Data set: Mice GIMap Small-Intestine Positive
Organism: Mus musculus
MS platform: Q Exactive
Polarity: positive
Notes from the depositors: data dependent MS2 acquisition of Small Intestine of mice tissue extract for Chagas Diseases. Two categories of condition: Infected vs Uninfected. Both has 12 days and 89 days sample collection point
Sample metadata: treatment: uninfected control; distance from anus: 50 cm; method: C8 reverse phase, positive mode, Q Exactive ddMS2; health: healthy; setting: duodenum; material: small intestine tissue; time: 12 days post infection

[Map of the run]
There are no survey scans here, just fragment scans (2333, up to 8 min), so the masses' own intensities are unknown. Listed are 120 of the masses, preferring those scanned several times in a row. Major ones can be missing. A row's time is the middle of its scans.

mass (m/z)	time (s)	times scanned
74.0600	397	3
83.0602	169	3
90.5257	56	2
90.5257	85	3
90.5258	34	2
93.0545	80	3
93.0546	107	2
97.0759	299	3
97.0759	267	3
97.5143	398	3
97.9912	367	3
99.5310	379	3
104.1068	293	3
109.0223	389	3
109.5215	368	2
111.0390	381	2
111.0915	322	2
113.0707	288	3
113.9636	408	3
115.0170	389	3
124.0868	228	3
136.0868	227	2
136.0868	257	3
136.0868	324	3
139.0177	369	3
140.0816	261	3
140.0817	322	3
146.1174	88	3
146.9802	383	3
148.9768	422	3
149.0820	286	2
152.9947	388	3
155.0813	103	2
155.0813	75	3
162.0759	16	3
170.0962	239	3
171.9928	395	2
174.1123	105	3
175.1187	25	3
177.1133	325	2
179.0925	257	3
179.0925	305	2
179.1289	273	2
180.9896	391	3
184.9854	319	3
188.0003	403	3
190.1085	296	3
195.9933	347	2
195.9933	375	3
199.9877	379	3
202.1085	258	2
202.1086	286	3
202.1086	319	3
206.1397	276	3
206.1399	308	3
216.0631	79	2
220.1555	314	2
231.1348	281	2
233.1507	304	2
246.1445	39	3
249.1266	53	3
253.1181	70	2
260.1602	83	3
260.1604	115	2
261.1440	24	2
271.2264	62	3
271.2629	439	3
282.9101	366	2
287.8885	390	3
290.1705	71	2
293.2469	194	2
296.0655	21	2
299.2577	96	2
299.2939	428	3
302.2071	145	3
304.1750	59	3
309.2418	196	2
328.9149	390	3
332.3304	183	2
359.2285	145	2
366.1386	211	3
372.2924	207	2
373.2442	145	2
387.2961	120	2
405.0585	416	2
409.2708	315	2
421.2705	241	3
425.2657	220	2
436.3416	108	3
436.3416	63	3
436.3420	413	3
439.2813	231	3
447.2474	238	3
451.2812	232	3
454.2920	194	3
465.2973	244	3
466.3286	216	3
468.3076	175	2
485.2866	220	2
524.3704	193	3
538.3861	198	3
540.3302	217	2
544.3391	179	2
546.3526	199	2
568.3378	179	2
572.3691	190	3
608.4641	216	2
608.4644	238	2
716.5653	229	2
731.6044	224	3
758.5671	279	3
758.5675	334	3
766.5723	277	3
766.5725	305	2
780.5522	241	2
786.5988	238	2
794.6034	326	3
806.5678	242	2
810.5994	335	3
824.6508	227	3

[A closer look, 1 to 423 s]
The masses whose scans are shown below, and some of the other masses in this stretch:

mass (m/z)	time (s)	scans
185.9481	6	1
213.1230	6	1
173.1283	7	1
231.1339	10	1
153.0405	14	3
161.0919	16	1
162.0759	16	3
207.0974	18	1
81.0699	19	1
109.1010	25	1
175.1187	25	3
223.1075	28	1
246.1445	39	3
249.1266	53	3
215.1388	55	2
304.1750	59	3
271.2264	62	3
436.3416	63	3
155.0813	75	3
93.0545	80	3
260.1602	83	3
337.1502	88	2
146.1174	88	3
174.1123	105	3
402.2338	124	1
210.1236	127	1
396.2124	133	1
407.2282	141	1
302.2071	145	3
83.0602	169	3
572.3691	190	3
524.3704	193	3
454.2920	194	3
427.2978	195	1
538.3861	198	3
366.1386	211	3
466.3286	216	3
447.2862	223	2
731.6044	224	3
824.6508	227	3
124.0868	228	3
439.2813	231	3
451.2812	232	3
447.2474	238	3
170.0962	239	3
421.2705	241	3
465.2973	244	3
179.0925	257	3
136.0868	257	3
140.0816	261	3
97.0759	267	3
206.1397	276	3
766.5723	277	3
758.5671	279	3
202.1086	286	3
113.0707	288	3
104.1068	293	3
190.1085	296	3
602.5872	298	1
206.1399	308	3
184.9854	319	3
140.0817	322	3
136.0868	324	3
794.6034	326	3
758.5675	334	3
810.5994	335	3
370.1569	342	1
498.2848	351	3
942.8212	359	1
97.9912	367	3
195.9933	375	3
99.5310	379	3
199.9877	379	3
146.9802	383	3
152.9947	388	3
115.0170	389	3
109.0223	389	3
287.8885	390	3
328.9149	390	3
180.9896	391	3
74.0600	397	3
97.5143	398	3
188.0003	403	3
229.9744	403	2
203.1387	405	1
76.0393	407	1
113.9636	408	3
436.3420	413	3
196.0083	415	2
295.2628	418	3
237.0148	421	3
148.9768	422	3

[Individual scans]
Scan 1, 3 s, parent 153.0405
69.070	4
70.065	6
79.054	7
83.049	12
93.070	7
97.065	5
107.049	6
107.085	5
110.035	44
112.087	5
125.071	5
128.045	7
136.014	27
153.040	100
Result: C5H5N4O2+; most likely C5H4N4O2 as [M+H]+. No structure assigned.
Chance of each structure for C5H4N4O2 [M+H]+:
16% Oxypurinol, O=c1nc2[nH][nH]cc-2c(=O)[nH]1
4% 3-hydroxy-7H-purin-6-one, O=c1ncn(O)c2nc[nH]c12
80% none of these
Assigned peaks:
153.040 = C5H5N4O2+ (precursor)
110.035 = C4H4N3O+ (loss of HNCO)

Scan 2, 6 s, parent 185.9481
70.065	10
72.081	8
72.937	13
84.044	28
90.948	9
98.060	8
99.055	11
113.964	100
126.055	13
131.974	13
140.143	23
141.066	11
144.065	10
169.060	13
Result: Reads as iron adduct ion (FeC4H4NO4+).

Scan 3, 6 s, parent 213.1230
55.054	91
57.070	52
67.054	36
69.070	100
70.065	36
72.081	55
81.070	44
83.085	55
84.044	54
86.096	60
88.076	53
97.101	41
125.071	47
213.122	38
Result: The ion is C10H17N2O3+.
Assigned peaks:
213.122 = C10H17N2O3+ (precursor)
125.071 = C6H9N2O+ (loss of C4H8O2)
97.101 = C7H13+
88.076 = C4H10NO+
86.096 = C5H12N+
84.044 = C4H6NO+
83.085 = C6H11+
81.070 = C6H9+
72.081 = C4H10N+
70.065 = C4H8N+
69.070 = C5H9+
67.054 = C5H7+
57.070 = C4H9+
55.054 = C4H7+

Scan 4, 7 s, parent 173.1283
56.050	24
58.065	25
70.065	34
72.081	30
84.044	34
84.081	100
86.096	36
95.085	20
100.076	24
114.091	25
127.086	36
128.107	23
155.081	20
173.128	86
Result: The ion is C8H17N2O2+.
Chance of each structure for C8H16N2O2 [M+H]+:
11% CC(=O)C(=O)NCCCCCN (in silico)
3% CCC(=O)C(=O)NCCCCN (in silico)
3% 4,8-diaminooctane-2,3-dione, CC(=O)C(=O)C(N)CCCCN
83% none of these
Assigned peaks:
173.128 = C8H17N2O2+ (precursor)
128.107 = C7H14NO+ (loss of CH3NO)
127.086 = C6H11N2O+ (loss of C2H6O)
114.091 = C6H12NO+ (loss of C2H5NO)
100.076 = C5H10NO+ (loss of C3H7NO)
95.085 = C7H11+ (loss of CH6N2O2)
86.096 = C5H12N+ (loss of C3H5NO2)
84.081 = C5H10N+ (loss of C3H7NO2)
84.044 = C4H6NO+ (loss of C4H11NO)
72.081 = C4H10N+
70.065 = C4H8N+
58.065 = C3H8N+
56.050 = C3H6N+

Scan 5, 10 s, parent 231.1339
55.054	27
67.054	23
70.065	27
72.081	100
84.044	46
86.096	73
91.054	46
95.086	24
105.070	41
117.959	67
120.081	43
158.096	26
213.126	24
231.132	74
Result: The ion is C10H19N2O4+.
Assigned peaks:
231.132 = C10H19N2O4+ (precursor)
120.081 = C8H10N+
105.070 = C8H9+
95.086 = C7H11+
91.054 = C7H7+
86.096 = C5H12N+
84.044 = C4H6NO+
72.081 = C4H10N+
70.065 = C4H8N+
67.054 = C5H7+
55.054 = C4H7+

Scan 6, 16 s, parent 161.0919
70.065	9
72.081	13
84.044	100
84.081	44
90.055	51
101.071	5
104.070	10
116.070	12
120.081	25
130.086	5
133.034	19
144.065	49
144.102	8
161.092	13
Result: C6H13N2O3+; most likely C6H12N2O3 as [M+H]+. No structure assigned.
Assigned peaks:
161.092 = C6H13N2O3+ (precursor)
144.065 = C6H10NO3+ (loss of NH3)
116.070 = C5H10NO2+ (loss of CH3NO)
104.070 = C4H10NO2+ (loss of C2H3NO)
101.071 = C4H9N2O+ (loss of C2H4O2)
90.055 = C3H8NO2+ (loss of C3H5NO)
84.081 = C5H10N+ (loss of CH3NO3)
84.044 = C4H6NO+ (loss of C2H7NO2)
72.081 = C4H10N+ (loss of C2H3NO3)
70.065 = C4H8N+ (loss of C2H5NO3)

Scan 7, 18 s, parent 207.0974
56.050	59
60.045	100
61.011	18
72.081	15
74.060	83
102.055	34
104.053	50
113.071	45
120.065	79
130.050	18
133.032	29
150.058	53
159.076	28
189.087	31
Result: The ion is C7H15N2O5+.
Assigned peaks:
189.087 = C7H13N2O4+ (loss of H2O)
159.076 = C6H11N2O3+ (loss of CH4O2)
130.050 = C5H8NO3+ (loss of C2H7NO2)
120.065 = C4H10NO3+ (loss of C3H5NO2)
113.071 = C5H9N2O+ (loss of C2H6O4)
102.055 = C4H8NO2+
74.060 = C3H8NO+
72.081 = C4H10N+
60.045 = C2H6NO+
56.050 = C3H6N+

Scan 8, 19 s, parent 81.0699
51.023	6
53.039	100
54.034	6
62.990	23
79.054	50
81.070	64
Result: The ion is C6H9+.
Assigned peaks:
81.070 = C6H9+ (precursor)
53.039 = C4H5+ (loss of C2H4)
51.023 = C4H3+ (loss of C2H6)

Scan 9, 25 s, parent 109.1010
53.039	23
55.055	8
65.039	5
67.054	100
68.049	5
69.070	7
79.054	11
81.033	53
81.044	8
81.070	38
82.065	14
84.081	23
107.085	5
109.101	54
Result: Mass differences fit C2H4 to 81.070, C3H6 to 67.054, C4H8 to 53.039. By mass alone: 107.085 C8H11+, 81.070 C6H9+, 79.054 C6H7+, 69.070 C5H9+, 67.054 C5H7+, 65.039 C5H5+, 55.055 C4H7+, 53.039 C4H5+. No formula scored well. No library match.

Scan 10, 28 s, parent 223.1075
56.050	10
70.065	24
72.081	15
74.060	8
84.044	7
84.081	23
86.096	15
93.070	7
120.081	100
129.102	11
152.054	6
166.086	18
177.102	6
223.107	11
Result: Likely Glycyl-phenylalanine, NCC(=O)NC(Cc1ccccc1)C(=O)O or a close isomer (C11H14N2O3, [M+H]+).
Assigned peaks:
223.107 = C11H15N2O3+ (precursor)
177.102 = C10H13N2O+ (loss of CH2O2)
166.086 = C9H12NO2+ (loss of C2H3NO)
120.081 = C8H10N+
93.070 = C7H9+
86.096 = C5H12N+
84.081 = C5H10N+
84.044 = C4H6NO+
74.060 = C3H8NO+
72.081 = C4H10N+
70.065 = C4H8N+
56.050 = C3H6N+

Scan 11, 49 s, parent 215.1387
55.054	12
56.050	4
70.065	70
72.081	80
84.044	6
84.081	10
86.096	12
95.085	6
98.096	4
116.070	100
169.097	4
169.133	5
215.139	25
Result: Level 3: C10H18N2O3 | [M+H]+ | Valylproline or isomer | CC(C)C(N)C(=O)N1CCCC1C(=O)O.
Assigned peaks:
215.139 = C10H19N2O3+ (precursor)
116.070 = C5H10NO2+ (loss of C5H9NO)
86.096 = C5H12N+
84.081 = C5H10N+
84.044 = C4H6NO+
72.081 = C4H10N+
70.065 = C4H8N+
55.054 = C4H7+

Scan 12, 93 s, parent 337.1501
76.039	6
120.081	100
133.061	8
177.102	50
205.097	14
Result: Tentatively NCC(=O)NC(Cc1ccccc1)C(=O)NCC(=O)NCC(=O)O or a related isomer (C15H20N4O5, [M+H]+).
Assigned peaks:
205.097 = C11H13N2O2+
177.102 = C10H13N2O+
133.061 = C4H9N2O3+
120.081 = C8H10N+
76.039 = C2H6NO2+

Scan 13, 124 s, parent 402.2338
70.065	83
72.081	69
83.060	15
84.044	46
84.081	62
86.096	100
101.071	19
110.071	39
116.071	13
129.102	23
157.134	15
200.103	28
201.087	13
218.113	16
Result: C17H32N5O6+; most likely C17H31N5O6 as [M+H]+. No structure assigned. A better scan would help confirm this.
Assigned peaks:
218.113 = C8H16N3O4+
201.087 = C8H13N2O4+
200.103 = C8H14N3O3+
157.134 = C8H17N2O+
129.102 = C6H13N2O+
116.071 = C5H10NO2+
110.071 = C5H8N3+
101.071 = C4H9N2O+
86.096 = C5H12N+
84.081 = C5H10N+
84.044 = C4H6NO+
83.060 = C4H7N2+
72.081 = C4H10N+
70.065 = C4H8N+

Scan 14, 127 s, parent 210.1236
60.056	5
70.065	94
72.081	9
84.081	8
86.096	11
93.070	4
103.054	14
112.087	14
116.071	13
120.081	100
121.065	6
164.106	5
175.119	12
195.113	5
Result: Best ion formula, uncertain: C10H16N3O2+. This ion alone may not settle the call.
Assigned peaks:
121.065 = C8H9O+ (loss of C2H7N3O)
120.081 = C8H10N+ (loss of C2H6N2O2)
116.071 = C5H10NO2+ (loss of C5H6N2)
112.087 = C5H10N3+ (loss of C5H6O2)
103.054 = C8H7+
93.070 = C7H9+
86.096 = C5H12N+
84.081 = C5H10N+
72.081 = C4H10N+
70.065 = C4H8N+

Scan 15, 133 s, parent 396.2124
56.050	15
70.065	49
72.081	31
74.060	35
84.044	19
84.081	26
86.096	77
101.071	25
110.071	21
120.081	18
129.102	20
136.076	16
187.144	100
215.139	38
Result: C19H30N3O6+; most likely C19H29N3O6 as [M+H]+. No structure assigned.
Chance of each structure for C19H29N3O6 [M+H]+:
27% Thr-Leu-Tyr, CC(C)CC(NC(=O)C(N)C(C)O)C(=O)NC(Cc1ccc(O)cc1)C(=O)O
11% Thr-Ile-Tyr, CCC(C)C(NC(=O)C(N)C(C)O)C(=O)NC(Cc1ccc(O)cc1)C(=O)O
62% none of these
Assigned peaks:
215.139 = C10H19N2O3+
187.144 = C9H19N2O2+
136.076 = C8H10NO+
129.102 = C6H13N2O+
120.081 = C8H10N+
110.071 = C5H8N3+
101.071 = C4H9N2O+
86.096 = C5H12N+
84.081 = C5H10N+
84.044 = C4H6NO+
74.060 = C3H8NO+
72.081 = C4H10N+
70.065 = C4H8N+
56.050 = C3H6N+

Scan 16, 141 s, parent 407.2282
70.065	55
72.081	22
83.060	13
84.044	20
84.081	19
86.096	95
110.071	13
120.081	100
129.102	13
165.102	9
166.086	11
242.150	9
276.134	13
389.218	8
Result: C20H31N4O5+; most likely C20H30N4O5 as [M+H]+. No structure assigned. Class: Polypeptides.
Chance of each structure for C20H30N4O5 [M+H]+:
15% Gln-Phe-Ile, CCC(C)C(NC(=O)C(Cc1ccccc1)NC(=O)C(N)CCC(N)=O)C(=O)O
85% none of these
Assigned peaks:
389.218 = C20H29N4O4+ (loss of H2O)
276.134 = C14H18N3O3+
242.150 = C11H20N3O3+
166.086 = C9H12NO2+
165.102 = C9H13N2O+
129.102 = C6H13N2O+
120.081 = C8H10N+
110.071 = C5H8N3+
86.096 = C5H12N+
84.081 = C5H10N+
84.044 = C4H6NO+
83.060 = C4H7N2+
72.081 = C4H10N+
70.065 = C4H8N+

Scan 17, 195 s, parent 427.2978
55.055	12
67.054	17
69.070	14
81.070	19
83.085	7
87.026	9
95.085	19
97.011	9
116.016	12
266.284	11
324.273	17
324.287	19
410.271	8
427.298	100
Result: Mass differences fit NH3 to 410.271. By mass alone: 95.085 C7H11+, 83.085 C6H11+, 81.070 C6H9+, 69.070 C5H9+, 67.054 C5H7+, 55.055 C4H7+. No formula scored well. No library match.

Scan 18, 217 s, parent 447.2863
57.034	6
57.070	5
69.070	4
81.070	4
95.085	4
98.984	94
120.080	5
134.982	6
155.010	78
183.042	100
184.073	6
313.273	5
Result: Best ion formula, uncertain: C23H44O6P+. This ion alone may not settle the call.
Assigned peaks:
313.273 = C19H37O3+
183.042 = C5H12O5P+
155.010 = C3H8O5P+
98.984 = H4O4P+
95.085 = C7H11+
81.070 = C6H9+
69.070 = C5H9+
57.070 = C4H9+
57.034 = C3H5O+

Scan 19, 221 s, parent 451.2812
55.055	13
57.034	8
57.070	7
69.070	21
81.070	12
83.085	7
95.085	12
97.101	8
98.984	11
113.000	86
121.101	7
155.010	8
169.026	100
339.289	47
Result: Tentatively CCCCCCCCC=CCCCCCCCC(=O)OCC(O)COP(=O)(O)OC or a related isomer (C22H43O7P, [M+H]+).
Chance of each structure for C22H43O7P [M+H]+:
42% CCCCCCCCC=CCCCCCCCC(=O)OCC(O)COP(=O)(O)OC
7% CCCCCCCCC=CCCCCCCCC(=O)OC(CO)COP(=O)(O)OC
51% none of these
Assigned peaks:
339.289 = C21H39O3+
169.026 = C4H10O5P+
155.010 = C3H8O5P+
121.101 = C9H13+
113.000 = CH6O4P+
98.984 = H4O4P+
97.101 = C7H13+
95.085 = C7H11+
83.085 = C6H11+
81.070 = C6H9+
69.070 = C5H9+
57.070 = C4H9+
57.034 = C3H5O+
55.055 = C4H7+

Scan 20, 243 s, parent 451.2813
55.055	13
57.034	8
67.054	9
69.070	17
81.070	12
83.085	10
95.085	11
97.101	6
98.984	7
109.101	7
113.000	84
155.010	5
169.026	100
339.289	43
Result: Tentatively CCCCCCCCC=CCCCCCCCC(=O)OCC(O)COP(=O)(O)OC or a related isomer (C22H43O7P, [M+H]+).
Chance of each structure for C22H43O7P [M+H]+:
42% CCCCCCCCC=CCCCCCCCC(=O)OCC(O)COP(=O)(O)OC
7% CCCCCCCCC=CCCCCCCCC(=O)OC(CO)COP(=O)(O)OC
51% none of these
Assigned peaks:
339.289 = C21H39O3+
169.026 = C4H10O5P+
155.010 = C3H8O5P+
113.000 = CH6O4P+
109.101 = C8H13+
98.984 = H4O4P+
97.101 = C7H13+
95.085 = C7H11+
83.085 = C6H11+
81.070 = C6H9+
69.070 = C5H9+
67.054 = C5H7+
57.034 = C3H5O+
55.055 = C4H7+

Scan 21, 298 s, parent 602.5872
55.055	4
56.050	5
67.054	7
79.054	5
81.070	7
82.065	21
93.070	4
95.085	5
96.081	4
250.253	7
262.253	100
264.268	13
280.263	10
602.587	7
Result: A weak lead: Cer 40:2;O2, C40H77NO3, [M+H-H2O]+.
Assigned peaks:
602.587 = C40H76NO2+ (precursor)
280.263 = C18H34NO+
264.268 = C18H34N+
262.253 = C18H32N+
250.253 = C17H32N+
96.081 = C6H10N+
95.085 = C7H11+
93.070 = C7H9+
82.065 = C5H8N+
81.070 = C6H9+
79.054 = C6H7+
67.054 = C5H7+
56.050 = C3H6N+
55.055 = C4H7+

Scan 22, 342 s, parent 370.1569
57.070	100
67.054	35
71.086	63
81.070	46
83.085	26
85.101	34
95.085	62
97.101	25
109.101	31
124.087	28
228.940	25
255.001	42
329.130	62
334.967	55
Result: By mass alone: 124.087 C6H10N3+, 109.101 C8H13+, 97.101 C7H13+, 95.085 C7H11+, 85.101 C6H13+, 83.085 C6H11+, 81.070 C6H9+, 71.086 C5H11+, 67.054 C5H7+, 57.070 C4H9+. No formula scored well. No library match.

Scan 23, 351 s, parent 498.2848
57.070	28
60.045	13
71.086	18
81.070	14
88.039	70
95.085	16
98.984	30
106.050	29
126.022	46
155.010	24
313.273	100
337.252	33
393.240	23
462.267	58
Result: By mass alone: 106.050 C3H8NO3+, 95.085 C7H11+, 88.039 C3H6NO2+, 81.070 C6H9+, 71.086 C5H11+, 60.045 C2H6NO+, 57.070 C4H9+. No formula scored well. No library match.

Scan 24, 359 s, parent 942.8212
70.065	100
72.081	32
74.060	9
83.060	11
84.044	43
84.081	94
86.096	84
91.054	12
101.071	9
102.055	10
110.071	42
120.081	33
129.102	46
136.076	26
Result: By mass alone: 136.076 C8H10NO+, 129.102 C6H13N2O+, 120.081 C8H10N+, 110.071 C5H8N3+, 102.055 C4H8NO2+, 101.071 C4H9N2O+, 91.054 C7H7+, 86.096 C5H12N+, 84.081 C5H10N+, 84.044 C4H6NO+, 83.060 C4H7N2+, 74.060 C3H8NO+, 72.081 C4H10N+, 70.065 C4H8N+. No formula scored well. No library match.

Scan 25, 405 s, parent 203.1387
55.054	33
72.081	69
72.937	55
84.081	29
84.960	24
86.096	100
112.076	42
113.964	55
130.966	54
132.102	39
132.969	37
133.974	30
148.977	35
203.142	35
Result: C9H19N2O3+; most likely C9H18N2O3 as [M+H]+. No structure assigned.

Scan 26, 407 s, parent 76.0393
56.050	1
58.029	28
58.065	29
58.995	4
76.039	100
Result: C2H6NO2+; most likely C2H5NO2 as [M+H]+. No structure assigned.

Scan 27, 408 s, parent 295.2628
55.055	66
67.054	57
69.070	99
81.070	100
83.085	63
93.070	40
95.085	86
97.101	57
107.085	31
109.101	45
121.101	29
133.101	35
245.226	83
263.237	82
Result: A weak lead: FA 18:1;O methyl ester, C19H36O3, [M+H-H2O]+.
Assigned peaks:
263.237 = C18H31O+ (loss of CH4O)
245.226 = C18H29+
133.101 = C10H13+
121.101 = C9H13+
109.101 = C8H13+
107.085 = C8H11+
97.101 = C7H13+
95.085 = C7H11+
93.070 = C7H9+
83.085 = C6H11+
81.070 = C6H9+
69.070 = C5H9+
67.054 = C5H7+
55.055 = C4H7+

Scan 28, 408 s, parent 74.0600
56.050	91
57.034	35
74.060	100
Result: Tentatively Aminoacetone, CC(=O)CN (C3H7NO, [M+H]+).
Chance of each structure for C3H7NO [M+H]+:
52% Aminoacetone, CC(=O)CN
48% none of these
Assigned peaks:
74.060 = C3H8NO+ (precursor)
57.034 = C3H5O+ (loss of NH3)
56.050 = C3H6N+ (loss of H2O)

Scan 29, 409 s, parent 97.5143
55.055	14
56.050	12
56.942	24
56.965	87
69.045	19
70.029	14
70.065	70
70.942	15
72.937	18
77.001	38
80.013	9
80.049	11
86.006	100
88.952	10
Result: No formula scored well. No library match.

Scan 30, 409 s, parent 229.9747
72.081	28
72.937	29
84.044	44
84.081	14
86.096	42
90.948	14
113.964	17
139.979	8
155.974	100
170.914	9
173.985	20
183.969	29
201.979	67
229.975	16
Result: Reads as iron adduct ion (FeC6H8NO5+).

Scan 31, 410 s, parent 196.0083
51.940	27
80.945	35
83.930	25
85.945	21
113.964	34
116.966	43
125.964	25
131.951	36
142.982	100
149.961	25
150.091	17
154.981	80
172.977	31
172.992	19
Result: Likely inorganic or metal-containing ion.

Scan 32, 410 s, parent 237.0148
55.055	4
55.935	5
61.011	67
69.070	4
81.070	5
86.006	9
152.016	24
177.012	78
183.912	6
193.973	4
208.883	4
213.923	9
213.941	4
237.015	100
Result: Tentatively 2-(4,5-dihydro-1,3-thiazol-2-yl)-1,3-benzothiazol-6-ol, Oc1ccc2nc(C3=NCCS3)sc2c1 (C10H8N2OS2, [M+H]+). Class: Benzothiazoles.
Chance of each structure for C10H8N2OS2 [M+H]+:
52% 2-(4,5-dihydro-1,3-thiazol-2-yl)-1,3-benzothiazol-6-ol, Oc1ccc2nc(C3=NCCS3)sc2c1
4% 2-(4,5-dihydro-1,3-thiazol-2-yl)-1,2-benzothiazol-3-one, O=c1c2ccccc2sn1C1=NCCS1
4% 2-(4,5-dihydro-1,3-thiazol-2-yl)-1,3-benzothiazol-4-ol, Oc1cccc2sc(C3=NCCS3)nc12
40% none of these
Assigned peaks:
237.015 = C10H9N2OS2+ (precursor)
177.012 = C8H5N2OS+ (loss of C2H4S)
152.016 = C7H6NOS+ (loss of C3H3NS)
86.006 = C3H4NS+
61.011 = C2H5S+

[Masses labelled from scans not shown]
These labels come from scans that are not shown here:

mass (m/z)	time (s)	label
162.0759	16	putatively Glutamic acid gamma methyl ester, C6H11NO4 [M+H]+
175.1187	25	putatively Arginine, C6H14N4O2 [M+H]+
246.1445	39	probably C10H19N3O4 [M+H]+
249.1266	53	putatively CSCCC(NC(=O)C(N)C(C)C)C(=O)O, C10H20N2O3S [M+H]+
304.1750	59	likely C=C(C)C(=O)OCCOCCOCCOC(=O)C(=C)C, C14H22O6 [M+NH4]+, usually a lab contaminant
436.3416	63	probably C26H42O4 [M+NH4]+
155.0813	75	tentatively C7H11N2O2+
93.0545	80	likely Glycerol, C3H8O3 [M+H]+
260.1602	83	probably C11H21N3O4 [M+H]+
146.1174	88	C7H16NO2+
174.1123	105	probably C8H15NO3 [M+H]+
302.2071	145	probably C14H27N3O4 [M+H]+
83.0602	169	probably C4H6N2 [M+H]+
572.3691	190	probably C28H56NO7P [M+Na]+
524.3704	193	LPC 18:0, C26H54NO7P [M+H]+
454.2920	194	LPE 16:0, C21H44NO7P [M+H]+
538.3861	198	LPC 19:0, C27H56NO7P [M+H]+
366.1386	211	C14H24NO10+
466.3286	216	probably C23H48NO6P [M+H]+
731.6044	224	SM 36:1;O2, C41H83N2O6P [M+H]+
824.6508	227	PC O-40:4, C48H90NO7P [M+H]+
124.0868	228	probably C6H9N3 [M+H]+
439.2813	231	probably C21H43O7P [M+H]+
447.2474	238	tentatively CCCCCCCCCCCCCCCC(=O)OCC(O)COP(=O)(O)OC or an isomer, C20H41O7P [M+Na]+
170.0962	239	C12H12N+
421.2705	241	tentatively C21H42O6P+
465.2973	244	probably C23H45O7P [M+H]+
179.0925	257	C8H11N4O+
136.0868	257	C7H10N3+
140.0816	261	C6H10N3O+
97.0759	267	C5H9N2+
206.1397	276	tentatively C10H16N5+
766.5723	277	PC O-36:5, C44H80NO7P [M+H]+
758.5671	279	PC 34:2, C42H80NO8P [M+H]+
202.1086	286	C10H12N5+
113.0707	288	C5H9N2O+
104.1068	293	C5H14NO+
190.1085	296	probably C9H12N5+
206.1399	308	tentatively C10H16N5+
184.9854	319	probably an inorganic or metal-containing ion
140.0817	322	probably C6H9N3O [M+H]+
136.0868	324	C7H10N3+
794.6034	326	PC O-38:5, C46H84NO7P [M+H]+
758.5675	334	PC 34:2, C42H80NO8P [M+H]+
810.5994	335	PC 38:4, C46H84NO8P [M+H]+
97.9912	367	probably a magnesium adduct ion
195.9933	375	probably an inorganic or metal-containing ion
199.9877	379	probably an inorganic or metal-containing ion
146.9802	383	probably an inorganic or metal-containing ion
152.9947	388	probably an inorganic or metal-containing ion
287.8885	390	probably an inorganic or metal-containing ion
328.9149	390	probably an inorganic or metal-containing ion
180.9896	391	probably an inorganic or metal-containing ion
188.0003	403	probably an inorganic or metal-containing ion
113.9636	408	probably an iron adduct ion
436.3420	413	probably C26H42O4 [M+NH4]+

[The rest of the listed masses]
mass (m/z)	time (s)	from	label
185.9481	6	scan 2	probably an iron adduct ion
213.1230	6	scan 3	C10H17N2O3+
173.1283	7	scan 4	C8H17N2O2+
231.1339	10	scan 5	C10H19N2O4+
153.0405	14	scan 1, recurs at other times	probably C5H4N4O2 [M+H]+ (perhaps background, or a peak's tail)
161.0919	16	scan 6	probably C6H12N2O3 [M+H]+
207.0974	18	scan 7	C7H15N2O5+
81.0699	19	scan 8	C6H9+
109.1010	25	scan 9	unassigned
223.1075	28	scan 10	likely Glycyl-phenylalanine or an isomer, C11H14N2O3 [M+H]+
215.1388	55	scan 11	tentatively Valylproline or an isomer, C10H18N2O3 [M+H]+
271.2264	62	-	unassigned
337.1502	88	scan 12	tentatively NCC(=O)NC(Cc1ccccc1)C(=O)NCC(=O)NCC(=O)O or an isomer, C15H20N4O5 [M+H]+
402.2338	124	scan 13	probably C17H31N5O6 [M+H]+
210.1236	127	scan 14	tentatively C10H16N3O2+
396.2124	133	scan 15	probably C19H29N3O6 [M+H]+
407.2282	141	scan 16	probably C20H30N4O5 [M+H]+
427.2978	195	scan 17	unassigned
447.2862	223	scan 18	tentatively C23H44O6P+
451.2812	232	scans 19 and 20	tentatively CCCCCCCCC=CCCCCCCCC(=O)OCC(O)COP(=O)(O)OC or an isomer, C22H43O7P [M+H]+
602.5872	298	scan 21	tentatively Cer 40:2;O2, C40H77NO3 [M+H-H2O]+
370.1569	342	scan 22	unassigned
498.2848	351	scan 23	unassigned
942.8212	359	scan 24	unassigned
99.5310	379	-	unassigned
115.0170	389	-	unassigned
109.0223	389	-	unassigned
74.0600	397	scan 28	tentatively Aminoacetone, C3H7NO [M+H]+
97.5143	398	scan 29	unassigned
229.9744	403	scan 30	probably an iron adduct ion
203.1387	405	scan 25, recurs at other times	probably C9H18N2O3 [M+H]+ (perhaps background, or a peak's tail)
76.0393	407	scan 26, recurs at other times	probably C2H5NO2 [M+H]+ (perhaps background, or a peak's tail)
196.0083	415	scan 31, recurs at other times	probably an inorganic or metal-containing ion (perhaps background, or a peak's tail)
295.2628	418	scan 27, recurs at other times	tentatively FA 18:1;O methyl ester, C19H36O3 [M+H-H2O]+ (perhaps background, or a peak's tail)
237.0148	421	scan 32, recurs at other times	tentatively 2-(4,5-dihydro-1,3-thiazol-2-yl)-1,3-benzothiazol-6-ol, C10H8N2OS2 [M+H]+ (perhaps background, or a peak's tail)
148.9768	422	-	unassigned